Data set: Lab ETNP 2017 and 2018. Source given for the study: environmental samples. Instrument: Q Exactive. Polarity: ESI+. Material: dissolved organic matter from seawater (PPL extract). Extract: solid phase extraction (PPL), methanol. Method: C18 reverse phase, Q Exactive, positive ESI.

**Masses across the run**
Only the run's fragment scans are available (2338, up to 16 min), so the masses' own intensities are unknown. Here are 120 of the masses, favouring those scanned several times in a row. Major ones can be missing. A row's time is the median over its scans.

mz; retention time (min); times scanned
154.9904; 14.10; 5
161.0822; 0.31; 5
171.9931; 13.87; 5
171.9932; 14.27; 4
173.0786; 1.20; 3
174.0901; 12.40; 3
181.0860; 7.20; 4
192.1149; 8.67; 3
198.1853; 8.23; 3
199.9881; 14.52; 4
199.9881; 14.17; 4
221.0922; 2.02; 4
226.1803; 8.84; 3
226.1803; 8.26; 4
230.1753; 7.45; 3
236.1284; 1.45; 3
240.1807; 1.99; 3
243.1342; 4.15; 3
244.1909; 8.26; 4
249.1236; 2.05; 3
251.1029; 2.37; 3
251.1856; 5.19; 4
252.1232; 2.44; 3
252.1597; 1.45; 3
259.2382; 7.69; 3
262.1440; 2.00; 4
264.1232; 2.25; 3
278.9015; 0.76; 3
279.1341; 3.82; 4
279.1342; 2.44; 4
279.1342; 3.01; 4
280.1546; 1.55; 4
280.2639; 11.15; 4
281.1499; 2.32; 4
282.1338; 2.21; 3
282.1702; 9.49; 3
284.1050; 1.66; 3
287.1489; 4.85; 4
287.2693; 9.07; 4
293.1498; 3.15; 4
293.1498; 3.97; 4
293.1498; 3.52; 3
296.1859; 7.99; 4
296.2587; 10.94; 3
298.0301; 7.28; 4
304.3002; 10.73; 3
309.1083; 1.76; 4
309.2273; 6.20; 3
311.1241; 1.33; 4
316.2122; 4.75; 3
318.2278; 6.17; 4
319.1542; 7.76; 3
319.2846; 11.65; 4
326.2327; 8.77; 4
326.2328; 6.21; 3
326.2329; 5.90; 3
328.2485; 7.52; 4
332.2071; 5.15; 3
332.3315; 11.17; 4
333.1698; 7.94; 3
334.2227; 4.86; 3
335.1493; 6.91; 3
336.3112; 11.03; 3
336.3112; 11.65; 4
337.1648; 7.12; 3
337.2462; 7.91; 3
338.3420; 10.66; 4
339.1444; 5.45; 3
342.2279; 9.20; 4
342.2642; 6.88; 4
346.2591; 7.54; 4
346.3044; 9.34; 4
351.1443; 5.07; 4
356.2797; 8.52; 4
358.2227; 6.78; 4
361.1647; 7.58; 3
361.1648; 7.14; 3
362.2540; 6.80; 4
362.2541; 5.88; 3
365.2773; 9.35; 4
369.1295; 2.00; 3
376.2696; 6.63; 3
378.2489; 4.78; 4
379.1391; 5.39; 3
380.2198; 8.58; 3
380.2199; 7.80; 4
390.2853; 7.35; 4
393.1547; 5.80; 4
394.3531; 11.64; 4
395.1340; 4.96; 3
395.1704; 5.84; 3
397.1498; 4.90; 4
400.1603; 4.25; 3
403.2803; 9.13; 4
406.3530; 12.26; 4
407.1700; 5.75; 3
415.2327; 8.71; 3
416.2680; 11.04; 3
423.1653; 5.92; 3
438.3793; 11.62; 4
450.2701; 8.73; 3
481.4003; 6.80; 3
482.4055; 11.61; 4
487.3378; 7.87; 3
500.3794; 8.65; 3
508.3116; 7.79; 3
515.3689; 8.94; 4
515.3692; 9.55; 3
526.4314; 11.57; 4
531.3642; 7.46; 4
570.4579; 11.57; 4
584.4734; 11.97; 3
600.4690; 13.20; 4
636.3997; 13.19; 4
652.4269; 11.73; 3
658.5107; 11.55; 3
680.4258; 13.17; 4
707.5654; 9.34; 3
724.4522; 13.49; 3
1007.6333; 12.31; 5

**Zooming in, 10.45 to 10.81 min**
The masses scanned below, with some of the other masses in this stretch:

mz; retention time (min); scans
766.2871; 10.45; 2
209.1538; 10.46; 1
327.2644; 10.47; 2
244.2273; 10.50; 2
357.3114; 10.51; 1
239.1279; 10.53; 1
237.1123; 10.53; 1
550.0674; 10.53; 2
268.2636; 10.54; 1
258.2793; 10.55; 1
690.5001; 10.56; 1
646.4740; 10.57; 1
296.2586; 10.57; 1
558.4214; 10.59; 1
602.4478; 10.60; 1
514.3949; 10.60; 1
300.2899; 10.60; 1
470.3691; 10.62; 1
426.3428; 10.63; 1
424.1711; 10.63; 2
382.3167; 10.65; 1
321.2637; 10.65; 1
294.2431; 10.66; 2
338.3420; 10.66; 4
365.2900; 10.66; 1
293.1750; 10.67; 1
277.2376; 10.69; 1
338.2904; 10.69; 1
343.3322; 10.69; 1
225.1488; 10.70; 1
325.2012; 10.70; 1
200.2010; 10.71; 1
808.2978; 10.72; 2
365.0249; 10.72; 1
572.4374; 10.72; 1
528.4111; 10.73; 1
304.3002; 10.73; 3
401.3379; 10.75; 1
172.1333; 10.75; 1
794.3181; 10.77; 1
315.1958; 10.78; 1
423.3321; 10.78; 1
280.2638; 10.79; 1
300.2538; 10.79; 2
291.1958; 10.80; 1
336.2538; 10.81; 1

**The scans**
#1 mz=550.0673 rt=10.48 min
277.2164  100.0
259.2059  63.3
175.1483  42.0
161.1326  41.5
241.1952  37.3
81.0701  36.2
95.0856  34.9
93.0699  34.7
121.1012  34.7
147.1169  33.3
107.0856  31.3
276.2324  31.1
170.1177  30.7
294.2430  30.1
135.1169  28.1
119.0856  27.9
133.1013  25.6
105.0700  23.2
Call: Fragments with one fitting formula: 170.1177 C9H16NO2+, 161.1326 C12H17+, 147.1169 C11H15+, 135.1169 C10H15+, 133.1013 C10H13+, 121.1012 C9H13+, 119.0856 C9H11+, 107.0856 C8H11+, 105.0700 C8H9+, 95.0856 C7H11+, 93.0699 C7H9+, 81.0701 C6H9+. No confident formula. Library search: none.

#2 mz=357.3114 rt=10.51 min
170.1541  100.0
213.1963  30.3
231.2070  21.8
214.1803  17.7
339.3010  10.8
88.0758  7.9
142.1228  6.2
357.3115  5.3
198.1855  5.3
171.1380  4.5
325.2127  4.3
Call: Ion C20H41N2O3+, likely [M+H]+ of C20H40N2O3; structure open.
Annotated peaks:
- 88.0758 C4H10NO+
- 142.1228 C8H16NO+
- 170.1541 C10H20NO+
- 171.1380 C10H19O2+
- 198.1855 C12H24NO+
- 213.1963 C12H25N2O+
- 214.1803 C12H24NO2+
- 231.2070 C12H27N2O2+
- 339.3010 C20H39N2O2+ loss of H2O
- 357.3115 C20H41N2O3+ precursor

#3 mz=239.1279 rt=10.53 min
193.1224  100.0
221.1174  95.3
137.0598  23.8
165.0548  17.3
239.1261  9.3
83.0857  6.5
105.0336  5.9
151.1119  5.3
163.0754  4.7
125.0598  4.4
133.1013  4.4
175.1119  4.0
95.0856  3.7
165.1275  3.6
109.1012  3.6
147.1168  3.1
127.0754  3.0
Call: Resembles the [M+H]+ spectrum of a known compound (CC(C(=O)O)=C1CCC2(C)CCC(O)C(C)C2C1=O, m/z 267.1591); the precursor differs by -C2H4. Likely C13H18O4, observed as [M+H]+. The scaffold is a hypothesis.
Annotated peaks:
- 83.0857 C6H11+
- 95.0856 C7H11+
- 109.1012 C8H13+
- 133.1013 C10H13+
- 147.1168 C11H15+ loss of C2H4O4
- 165.1275 C11H17O+ loss of C2H2O3
- 175.1119 C12H15O+ loss of CH2O2 + H2O
- 193.1224 C12H17O2+ loss of CH2O2
- 221.1174 C13H17O3+ loss of H2O
- 239.1261 C13H19O4+ precursor

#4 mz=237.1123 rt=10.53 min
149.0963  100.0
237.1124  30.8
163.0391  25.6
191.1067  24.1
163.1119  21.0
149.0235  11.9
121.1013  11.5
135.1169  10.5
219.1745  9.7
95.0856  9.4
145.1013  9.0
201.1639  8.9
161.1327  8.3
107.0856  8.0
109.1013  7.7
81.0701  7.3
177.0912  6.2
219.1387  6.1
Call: Ion C13H17O4+, likely [M+H]+ of C13H16O4; structure open.
Annotated peaks:
- 81.0701 C6H9+
- 95.0856 C7H11+
- 107.0856 C8H11+
- 109.1013 C8H13+
- 121.1013 C9H13+
- 135.1169 C10H15+
- 145.1013 C11H13+ loss of C2H4O4
- 149.0235 C8H5O3+ loss of C5H12O
- 149.0963 C10H13O+ loss of C3H4O3
- 163.0391 C9H7O3+ loss of C4H10O
- 163.1119 C11H15O+ loss of C2H2O3
- 177.0912 C11H13O2+ loss of C2H4O2
- 191.1067 C12H15O2+ loss of CH2O2
- 237.1124 C13H17O4+ precursor

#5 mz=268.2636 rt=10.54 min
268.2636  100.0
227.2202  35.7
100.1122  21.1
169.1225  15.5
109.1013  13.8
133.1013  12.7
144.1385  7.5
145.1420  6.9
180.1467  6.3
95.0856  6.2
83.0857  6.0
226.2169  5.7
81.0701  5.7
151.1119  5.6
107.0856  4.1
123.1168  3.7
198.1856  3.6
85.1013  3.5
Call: Ion formula probably C17H34NO+. This ion alone may not settle the call.
Annotated peaks:
- 81.0701 C6H9+
- 83.0857 C6H11+
- 85.1013 C6H13+
- 95.0856 C7H11+
- 100.1122 C6H14N+
- 107.0856 C8H11+
- 109.1013 C8H13+
- 123.1168 C9H15+
- 133.1013 C10H13+
- 144.1385 C8H18NO+
- 198.1856 C12H24NO+ loss of C5H10
- 226.2169 C14H28NO+ loss of C3H6
- 268.2636 C17H34NO+ precursor

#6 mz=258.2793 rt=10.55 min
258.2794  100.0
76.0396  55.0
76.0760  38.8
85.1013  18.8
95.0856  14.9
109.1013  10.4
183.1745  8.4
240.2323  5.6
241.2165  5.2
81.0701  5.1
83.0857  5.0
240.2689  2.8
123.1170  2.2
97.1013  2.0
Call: Ion formula probably C16H36NO+.
Annotated peaks:
- 76.0760 C3H10NO+
- 81.0701 C6H9+
- 83.0857 C6H11+
- 85.1013 C6H13+
- 95.0856 C7H11+
- 109.1013 C8H13+
- 240.2689 C16H34N+ loss of H2O
- 258.2794 C16H36NO+ precursor

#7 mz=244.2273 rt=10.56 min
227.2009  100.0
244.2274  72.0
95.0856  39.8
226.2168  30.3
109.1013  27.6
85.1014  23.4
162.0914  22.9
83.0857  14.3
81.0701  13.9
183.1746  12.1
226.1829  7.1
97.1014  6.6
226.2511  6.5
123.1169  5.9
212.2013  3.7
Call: [M+H]+ of C14H29NO2; a weak lead is N-lauroylethanolamine, CCCCCCCCCCCC(=O)NCCO or something close to it. Likely class: Organonitrogen compounds.
Annotated peaks:
- 81.0701 C6H9+
- 83.0857 C6H11+
- 85.1014 C6H13+
- 95.0856 C7H11+
- 97.1014 C7H13+
- 109.1013 C8H13+
- 123.1169 C9H15+
- 183.1746 C12H23O+ loss of C2H7NO
- 226.2168 C14H28NO+ loss of H2O
- 227.2009 C14H27O2+ loss of NH3
- 244.2274 C14H30NO2+ precursor

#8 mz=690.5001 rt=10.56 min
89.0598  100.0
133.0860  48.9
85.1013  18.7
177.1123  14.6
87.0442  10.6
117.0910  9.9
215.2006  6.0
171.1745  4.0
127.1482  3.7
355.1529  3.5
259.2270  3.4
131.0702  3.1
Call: Tentatively CCCCCCCCCOCCOCCOCCOCCOCCOCCOCCOCCOCCOCCOCCOCCO (C33H68O13, [M+NH4]+). Likely class: Organooxygen compounds.
Annotated peaks:
- 85.1013 C6H13+
- 87.0442 C4H7O2+
- 89.0598 C4H9O2+
- 117.0910 C6H13O2+
- 133.0860 C6H13O3+
- 171.1745 C11H23O+
- 177.1123 C8H17O4+
- 215.2006 C13H27O2+
Chance of each structure for C33H68O13 [M+NH4]+:
- CCCCCCCCCOCCOCCOCCOCCOCCOCCOCCOCCOCCOCCOCCOCCO: 52%
- not listed: 48%

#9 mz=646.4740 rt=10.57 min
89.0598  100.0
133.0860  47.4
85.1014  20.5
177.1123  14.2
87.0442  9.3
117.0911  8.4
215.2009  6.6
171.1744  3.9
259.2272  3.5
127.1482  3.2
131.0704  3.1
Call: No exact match. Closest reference: Polidocanol, CCCCCCCCCCCCOCCOCCOCCOCCOCCOCCOCCOCCOCCO ([M+NH4]+ 600.4681), shifted by +46.0055 (+CH2O2). Ion C31H68NO12+, neutral C31H64O12. Treat the relationship as a lead only.
Annotated peaks:
- 85.1014 C6H13+
- 87.0442 C4H7O2+
- 89.0598 C4H9O2+
- 117.0911 C6H13O2+
- 127.1482 C9H19+
- 131.0704 C6H11O3+
- 133.0860 C6H13O3+
- 177.1123 C8H17O4+
- 215.2009 C13H27O2+
- 259.2272 C15H31O3+

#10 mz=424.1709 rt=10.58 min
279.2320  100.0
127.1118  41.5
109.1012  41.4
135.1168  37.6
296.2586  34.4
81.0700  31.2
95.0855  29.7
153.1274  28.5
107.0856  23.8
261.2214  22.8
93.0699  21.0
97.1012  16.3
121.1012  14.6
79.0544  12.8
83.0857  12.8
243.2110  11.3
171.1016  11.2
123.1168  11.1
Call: Fragments with one fitting formula: 171.1016 C9H15O3+, 153.1274 C10H17O+, 135.1168 C10H15+, 127.1118 C8H15O+, 123.1168 C9H15+, 121.1012 C9H13+, 109.1012 C8H13+, 107.0856 C8H11+, 97.1012 C7H13+, 95.0855 C7H11+, 93.0699 C7H9+, 83.0857 C6H11+, 81.0700 C6H9+, 79.0544 C6H7+. Ranked ion formulas (unconfirmed): C21H31NO4PS+ 0.09. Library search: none.

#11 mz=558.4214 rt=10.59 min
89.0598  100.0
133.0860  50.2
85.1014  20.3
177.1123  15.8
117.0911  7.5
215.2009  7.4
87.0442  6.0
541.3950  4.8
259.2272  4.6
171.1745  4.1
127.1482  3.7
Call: Tentatively CCCCCCCCCOCCOCCOCCOCCOCCOCCOCCOCCOCCO (C27H56O10, [M+NH4]+). Likely class: Organooxygen compounds.
Annotated peaks:
- 85.1014 C6H13+
- 87.0442 C4H7O2+
- 89.0598 C4H9O2+
- 117.0911 C6H13O2+
- 133.0860 C6H13O3+
- 171.1745 C11H23O+
- 177.1123 C8H17O4+
- 215.2009 C13H27O2+
- 259.2272 C15H31O3+
- 541.3950 C27H57O10+ loss of NH3
Chance of each structure for C27H56O10 [M+NH4]+:
- CCCCCCCCCOCCOCCOCCOCCOCCOCCOCCOCCOCCO: 70%
- not listed: 30%

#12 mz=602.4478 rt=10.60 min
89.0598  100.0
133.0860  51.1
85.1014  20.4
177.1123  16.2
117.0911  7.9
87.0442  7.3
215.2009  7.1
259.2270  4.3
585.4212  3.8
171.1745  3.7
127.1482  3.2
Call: Level 3: related to the [M+NH4]+ ion of Polidocanol, CCCCCCCCCCCCOCCOCCOCCOCCOCCOCCOCCOCCOCCO, with +O -CH2 (+1.9793 Da). That gives C29H60O11 ([M+NH4]+). The formula is firmer than the structure.
Annotated peaks:
- 85.1014 C6H13+
- 87.0442 C4H7O2+
- 89.0598 C4H9O2+
- 117.0911 C6H13O2+
- 127.1482 C9H19+
- 133.0860 C6H13O3+
- 171.1745 C11H23O+
- 177.1123 C8H17O4+
- 215.2009 C13H27O2+
- 259.2270 C15H31O3+
- 585.4212 C29H61O11+ loss of NH3

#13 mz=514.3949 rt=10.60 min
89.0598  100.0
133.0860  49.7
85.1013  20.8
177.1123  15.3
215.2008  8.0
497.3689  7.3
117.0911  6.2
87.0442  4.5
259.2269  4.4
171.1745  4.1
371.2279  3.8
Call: Tentatively CCCCCCCCCOCCOCCOCCOCCOCCOCCOCCOCCO (C25H52O9, [M+NH4]+). Likely class: Organooxygen compounds.
Annotated peaks:
- 85.1013 C6H13+
- 87.0442 C4H7O2+
- 89.0598 C4H9O2+
- 117.0911 C6H13O2+
- 133.0860 C6H13O3+
- 171.1745 C11H23O+
- 177.1123 C8H17O4+
- 215.2008 C13H27O2+
- 259.2269 C15H31O3+
- 497.3689 C25H53O9+ loss of NH3
Chance of each structure for C25H52O9 [M+NH4]+:
- CCCCCCCCCOCCOCCOCCOCCOCCOCCOCCOCCO: 65%
- not listed: 35%

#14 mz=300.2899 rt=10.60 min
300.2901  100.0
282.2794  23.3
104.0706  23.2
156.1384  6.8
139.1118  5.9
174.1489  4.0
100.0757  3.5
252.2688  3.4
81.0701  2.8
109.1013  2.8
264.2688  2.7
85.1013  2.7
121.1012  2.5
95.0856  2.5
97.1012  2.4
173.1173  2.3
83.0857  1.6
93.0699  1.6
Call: Ion C18H38NO2+, likely [M+H]+ of C18H37NO2; structure open.
Annotated peaks:
- 81.0701 C6H9+
- 83.0857 C6H11+
- 85.1013 C6H13+
- 93.0699 C7H9+
- 95.0856 C7H11+
- 97.1012 C7H13+
- 100.0757 C5H10NO+
- 104.0706 C4H10NO2+
- 109.1013 C8H13+
- 121.1012 C9H13+
- 139.1118 C9H15O+
- 156.1384 C9H18NO+
- 174.1489 C9H20NO2+
- 252.2688 C17H34N+ loss of CH4O2
- 264.2688 C18H34N+ loss of 2 H2O
- 282.2794 C18H36NO+ loss of H2O
- 300.2901 C18H38NO2+ precursor

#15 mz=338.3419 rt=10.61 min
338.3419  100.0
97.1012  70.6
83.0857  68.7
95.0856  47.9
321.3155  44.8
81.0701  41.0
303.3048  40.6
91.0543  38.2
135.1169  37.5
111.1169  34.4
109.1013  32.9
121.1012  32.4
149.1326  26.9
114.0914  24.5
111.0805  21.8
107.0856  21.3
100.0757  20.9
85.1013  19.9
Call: Ion C22H44NO+, likely [M+H]+ of C22H43NO; structure open.
Annotated peaks:
- 81.0701 C6H9+
- 83.0857 C6H11+
- 85.1013 C6H13+
- 91.0543 C7H7+
- 95.0856 C7H11+
- 97.1012 C7H13+
- 100.0757 C5H10NO+
- 107.0856 C8H11+
- 109.1013 C8H13+
- 111.0805 C7H11O+
- 111.1169 C8H15+
- 114.0914 C6H12NO+
- 121.1012 C9H13+
- 135.1169 C10H15+
- 149.1326 C11H17+
- 303.3048 C22H39+ loss of H2O + NH3
- 321.3155 C22H41O+ loss of NH3
- 338.3419 C22H44NO+ precursor

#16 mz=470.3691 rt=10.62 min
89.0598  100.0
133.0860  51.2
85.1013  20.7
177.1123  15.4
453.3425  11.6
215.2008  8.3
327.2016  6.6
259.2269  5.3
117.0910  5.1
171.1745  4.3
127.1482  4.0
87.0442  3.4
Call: Tentatively CCCCCCCCCOCCOCCOCCOCCOCCOCCOCCO (C23H48O8, [M+NH4]+). Likely class: Organooxygen compounds.
Annotated peaks:
- 85.1013 C6H13+
- 89.0598 C4H9O2+
- 117.0910 C6H13O2+
- 133.0860 C6H13O3+
- 171.1745 C11H23O+
- 177.1123 C8H17O4+
- 215.2008 C13H27O2+
- 327.2016 C14H31O8+
- 453.3425 C23H49O8+ loss of NH3
Chance of each structure for C23H48O8 [M+NH4]+:
- CCCCCCCCCOCCOCCOCCOCCOCCOCCOCCO: 62%
- not listed: 38%

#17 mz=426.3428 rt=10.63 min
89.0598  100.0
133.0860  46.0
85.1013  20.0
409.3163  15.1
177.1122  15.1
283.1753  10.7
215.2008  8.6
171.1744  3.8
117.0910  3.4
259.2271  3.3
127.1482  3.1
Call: Tentatively CCCCCCCCCOCCOCCOCCOCCOCCOCCO (C21H44O7, [M+NH4]+). Likely class: Organooxygen compounds.
Annotated peaks:
- 85.1013 C6H13+
- 89.0598 C4H9O2+
- 133.0860 C6H13O3+
- 177.1122 C8H17O4+
- 215.2008 C13H27O2+
- 283.1753 C12H27O7+
- 409.3163 C21H45O7+ loss of NH3
Chance of each structure for C21H44O7 [M+NH4]+:
- CCCCCCCCCOCCOCCOCCOCCOCCOCCO: 66%
- not listed: 34%

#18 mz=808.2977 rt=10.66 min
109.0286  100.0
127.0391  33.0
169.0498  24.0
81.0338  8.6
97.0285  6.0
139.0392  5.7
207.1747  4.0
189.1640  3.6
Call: Fragments with one fitting formula: 169.0498 C8H9O4+, 139.0392 C7H7O3+, 127.0391 C6H7O3+, 109.0286 C6H5O2+, 97.0285 C5H5O2+, 81.0338 C5H5O+. No confident formula. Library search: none.

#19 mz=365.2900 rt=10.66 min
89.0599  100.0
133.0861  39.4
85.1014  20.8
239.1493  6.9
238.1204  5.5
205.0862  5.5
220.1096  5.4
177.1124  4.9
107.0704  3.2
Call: Ion C19H41O6+, likely [M+H]+ of C19H40O6; structure open.
Annotated peaks:
- 85.1014 C6H13+
- 89.0599 C4H9O2+
- 133.0861 C6H13O3+
- 177.1124 C8H17O4+
- 239.1493 C10H23O6+
Chance of each structure for C19H40O6 [M+H]+:
- 3,6,9,12,15-Pentaoxatetracosan-1-ol, CCCCCCCCCOCCOCCOCCOCCOCCO: 44%
- CCCCCC(C)CCOCCOCCOCCOCCOCCO: 6%
- CCCCCCC(C)COCCOCCOCCOCCOCCO: 4%
- CC(C)CCCCCCOCCOCCOCCOCCOCCO: 4%
- CCC(C)CCCCCOCCOCCOCCOCCOCCO: 3%
- not listed: 39%

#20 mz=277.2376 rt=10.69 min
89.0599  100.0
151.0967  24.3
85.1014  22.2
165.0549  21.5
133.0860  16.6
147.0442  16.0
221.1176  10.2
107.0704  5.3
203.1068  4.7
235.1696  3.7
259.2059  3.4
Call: Tentatively 2-[2-(2-nonoxyethoxy)ethoxy]ethanol, CCCCCCCCCOCCOCCOCCO (C15H32O4, [M+H]+). Likely class: Organooxygen compounds.
Annotated peaks:
- 85.1014 C6H13+
- 107.0704 C4H11O3+
- 151.0967 C6H15O4+
Chance of each structure for C15H32O4 [M+H]+:
- 2-[2-(2-nonoxyethoxy)ethoxy]ethanol, CCCCCCCCCOCCOCCOCCO: 61%
- not listed: 39%

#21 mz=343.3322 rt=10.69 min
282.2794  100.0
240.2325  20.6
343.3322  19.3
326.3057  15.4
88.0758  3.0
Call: Ion C20H43N2O2+, likely [M+H]+ of C20H42N2O2; structure open.
Annotated peaks:
- 240.2325 C15H30NO+
- 282.2794 C18H36NO+ loss of C2H7NO
- 326.3057 C20H40NO2+ loss of NH3
- 343.3322 C20H43N2O2+ precursor
Chance of each structure for C20H42N2O2 [M+H]+:
- N-[2-(2-hydroxyethylamino)ethyl]hexadecanamide, CCCCCCCCCCCCCCCC(=O)NCCNCCO: 16%
- CCCCCCCCCCCCCCCC(=O)N(CCN)CCO (in silico): 6%
- not listed: 78%

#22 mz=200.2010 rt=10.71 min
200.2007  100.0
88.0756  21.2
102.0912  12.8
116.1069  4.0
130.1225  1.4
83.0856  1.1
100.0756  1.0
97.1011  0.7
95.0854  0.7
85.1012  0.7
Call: [M+H]+ of C12H25NO; probably Dodecanamide, CCCCCCCCCCCC(N)=O or a near isomer. Likely class: Fatty Acyls.
Annotated peaks:
- 83.0856 C6H11+
- 88.0756 C4H10NO+
- 100.0756 C5H10NO+
- 102.0912 C5H12NO+ loss of C7H14
- 116.1069 C6H14NO+ loss of C6H12
- 130.1225 C7H16NO+ loss of C5H10
- 200.2007 C12H26NO+ precursor

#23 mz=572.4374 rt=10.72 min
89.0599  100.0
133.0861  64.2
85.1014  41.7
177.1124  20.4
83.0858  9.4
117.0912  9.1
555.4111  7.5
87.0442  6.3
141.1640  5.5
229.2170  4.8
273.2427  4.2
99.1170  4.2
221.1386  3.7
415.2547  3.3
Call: [M+NH4]+ of C28H58O10; a weak lead is CCCCCCCCCCOCCOCCOCCOCCOCCOCCOCCOCCOCCO or something close to it. Likely class: Organooxygen compounds.
Annotated peaks:
- 83.0858 C6H11+
- 85.1014 C6H13+
- 87.0442 C4H7O2+
- 89.0599 C4H9O2+
- 99.1170 C7H15+
- 117.0912 C6H13O2+
- 133.0861 C6H13O3+
- 141.1640 C10H21+
- 177.1124 C8H17O4+
- 229.2170 C14H29O2+
- 273.2427 C16H33O3+
- 555.4111 C28H59O10+ loss of NH3

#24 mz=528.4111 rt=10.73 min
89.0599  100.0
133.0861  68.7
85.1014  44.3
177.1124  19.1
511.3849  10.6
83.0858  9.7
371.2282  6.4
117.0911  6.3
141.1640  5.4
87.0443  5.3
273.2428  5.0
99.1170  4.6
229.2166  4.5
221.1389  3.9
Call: [M+NH4]+ of C26H54O9; a weak lead is CCCCCCCCCCOCCOCCOCCOCCOCCOCCOCCOCCO or something close to it. Likely class: Organooxygen compounds.
Annotated peaks:
- 83.0858 C6H11+
- 85.1014 C6H13+
- 87.0443 C4H7O2+
- 89.0599 C4H9O2+
- 99.1170 C7H15+
- 117.0911 C6H13O2+
- 133.0861 C6H13O3+
- 141.1640 C10H21+
- 177.1124 C8H17O4+
- 229.2166 C14H29O2+
- 273.2428 C16H33O3+
- 371.2282 C16H35O9+
- 511.3849 C26H55O9+ loss of NH3

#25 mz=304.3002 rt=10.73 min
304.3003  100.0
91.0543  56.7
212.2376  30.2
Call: [M]+ of C21H38N: Benzododecinium, CCCCCCCCCCCC[N+](C)(C)Cc1ccccc1, or an isomer much like it. Likely class: Benzene and substituted derivatives.
Annotated peaks:
- 91.0543 C7H7+
- 212.2376 C14H30N+ loss of C7H8
- 304.3003 C21H38N+ precursor

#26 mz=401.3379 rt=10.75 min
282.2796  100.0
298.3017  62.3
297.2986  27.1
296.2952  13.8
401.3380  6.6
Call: Ion formula probably C22H45N2O4+.
Annotated peaks:
- 282.2796 C18H36NO+
- 296.2952 C19H38NO+
- 401.3380 C22H45N2O4+ precursor
Chance of each structure for C22H44N2O4 [M+H]+:
- CCCCCCCCCCCCCCCC(=O)NCCN(CCO)CC(=O)O: 45%
- not listed: 55%

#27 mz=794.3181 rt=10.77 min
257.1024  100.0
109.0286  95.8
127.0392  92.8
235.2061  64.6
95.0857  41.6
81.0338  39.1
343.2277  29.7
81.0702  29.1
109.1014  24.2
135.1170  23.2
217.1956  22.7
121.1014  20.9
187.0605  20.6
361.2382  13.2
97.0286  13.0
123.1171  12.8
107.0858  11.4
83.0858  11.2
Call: Fragments with one fitting formula: 135.1170 C10H15+, 127.0392 C6H7O3+, 123.1171 C9H15+, 121.1014 C9H13+, 109.1014 C8H13+, 109.0286 C6H5O2+, 107.0858 C8H11+, 97.0286 C5H5O2+, 95.0857 C7H11+, 83.0858 C6H11+, 81.0702 C6H9+, 81.0338 C5H5O+. No confident formula. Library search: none.

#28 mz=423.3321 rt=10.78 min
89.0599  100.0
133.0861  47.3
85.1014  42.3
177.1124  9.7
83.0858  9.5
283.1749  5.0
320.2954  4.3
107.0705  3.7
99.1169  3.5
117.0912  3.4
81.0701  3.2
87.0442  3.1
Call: [M+H]+ of C22H46O7; a weak lead is CCCCCCCCCCOCCOCCOCCOCCOCCOCCO or something close to it. Likely class: Organooxygen compounds.
Annotated peaks:
- 83.0858 C6H11+
- 85.1014 C6H13+
- 89.0599 C4H9O2+
- 133.0861 C6H13O3+
- 177.1124 C8H17O4+
- 283.1749 C12H27O7+

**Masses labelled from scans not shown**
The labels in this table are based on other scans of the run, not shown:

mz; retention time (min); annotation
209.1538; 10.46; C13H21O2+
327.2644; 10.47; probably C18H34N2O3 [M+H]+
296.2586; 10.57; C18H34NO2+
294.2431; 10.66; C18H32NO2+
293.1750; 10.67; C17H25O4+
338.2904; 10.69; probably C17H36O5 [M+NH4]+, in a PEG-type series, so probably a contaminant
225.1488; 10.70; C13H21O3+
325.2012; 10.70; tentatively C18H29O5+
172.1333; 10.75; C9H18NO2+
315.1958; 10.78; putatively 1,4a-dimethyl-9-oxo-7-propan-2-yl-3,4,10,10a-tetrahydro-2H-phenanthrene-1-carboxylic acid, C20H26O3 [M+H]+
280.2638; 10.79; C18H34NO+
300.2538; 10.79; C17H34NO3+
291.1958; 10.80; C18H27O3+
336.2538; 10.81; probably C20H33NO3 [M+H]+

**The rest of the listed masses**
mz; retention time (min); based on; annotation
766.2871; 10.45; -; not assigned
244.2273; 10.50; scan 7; tentatively N-lauroylethanolamine or an isomer, C14H29NO2 [M+H]+
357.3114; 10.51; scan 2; probably C20H40N2O3 [M+H]+
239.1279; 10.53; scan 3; probably C13H18O4 [M+H]+
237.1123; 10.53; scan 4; probably C13H16O4 [M+H]+
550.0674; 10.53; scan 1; not assigned
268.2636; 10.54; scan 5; tentatively C17H34NO+
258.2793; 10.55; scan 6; tentatively C16H36NO+
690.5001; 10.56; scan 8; tentatively CCCCCCCCCOCCOCCOCCOCCOCCOCCOCCOCCOCCOCCOCCOCCO, C33H68O13 [M+NH4]+, usually a lab contaminant
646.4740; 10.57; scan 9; probably C31H64O12 [M+NH4]+, in a PEG-type series, so probably a contaminant
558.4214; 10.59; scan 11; tentatively CCCCCCCCCOCCOCCOCCOCCOCCOCCOCCOCCOCCO, C27H56O10 [M+NH4]+, usually a lab contaminant
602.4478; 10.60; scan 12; probably C29H60O11 [M+NH4]+, in a PEG-type series, so probably a contaminant
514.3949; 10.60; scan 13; tentatively CCCCCCCCCOCCOCCOCCOCCOCCOCCOCCOCCO, C25H52O9 [M+NH4]+, usually a lab contaminant
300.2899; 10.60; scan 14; probably C18H37NO2 [M+H]+
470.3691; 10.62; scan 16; tentatively CCCCCCCCCOCCOCCOCCOCCOCCOCCOCCO, C23H48O8 [M+NH4]+, usually a lab contaminant
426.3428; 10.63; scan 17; tentatively CCCCCCCCCOCCOCCOCCOCCOCCOCCO, C21H44O7 [M+NH4]+, usually a lab contaminant
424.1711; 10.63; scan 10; not assigned
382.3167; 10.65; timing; probably [M+NH4]+ of the molecule that gives 365.2900 (C19H40O6)
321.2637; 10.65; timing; probably [M+H]+ of the molecule that gives 338.2904 (C17H36O5), in a PEG-type series, so probably a contaminant
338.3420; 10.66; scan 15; probably C22H43NO [M+H]+
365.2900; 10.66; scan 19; probably C19H40O6 [M+H]+
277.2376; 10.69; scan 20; tentatively 2-[2-(2-nonoxyethoxy)ethoxy]ethanol, C15H32O4 [M+H]+, usually a lab contaminant
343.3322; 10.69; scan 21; probably C20H42N2O2 [M+H]+
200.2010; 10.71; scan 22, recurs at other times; likely Dodecanamide or an isomer, C12H25NO [M+H]+, usually a lab contaminant (perhaps background, or a peak's tail)
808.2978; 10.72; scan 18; not assigned
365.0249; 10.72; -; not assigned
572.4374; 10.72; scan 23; tentatively CCCCCCCCCCOCCOCCOCCOCCOCCOCCOCCOCCOCCO or an isomer, C28H58O10 [M+NH4]+, usually a lab contaminant
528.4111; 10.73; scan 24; tentatively CCCCCCCCCCOCCOCCOCCOCCOCCOCCOCCOCCO or an isomer, C26H54O9 [M+NH4]+, usually a lab contaminant
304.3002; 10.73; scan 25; Benzododecinium or an isomer, C21H38N [M]+, usually a lab contaminant
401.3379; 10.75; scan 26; tentatively C22H45N2O4+
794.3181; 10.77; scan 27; not assigned
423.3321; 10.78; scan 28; tentatively CCCCCCCCCCOCCOCCOCCOCCOCCOCCO or an isomer, C22H46O7 [M+H]+, usually a lab contaminant

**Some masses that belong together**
- At 10.66 min, 2 masses probably come from one molecule, C19H40O6: 365.2900 [M+H]+ and 382.3167 [M+NH4]+.
- At 10.69 min, 2 masses probably come from one molecule, C17H36O5, in a PEG-type series, so probably a contaminant: 338.2904 [M+NH4]+ and 321.2637 [M+H]+.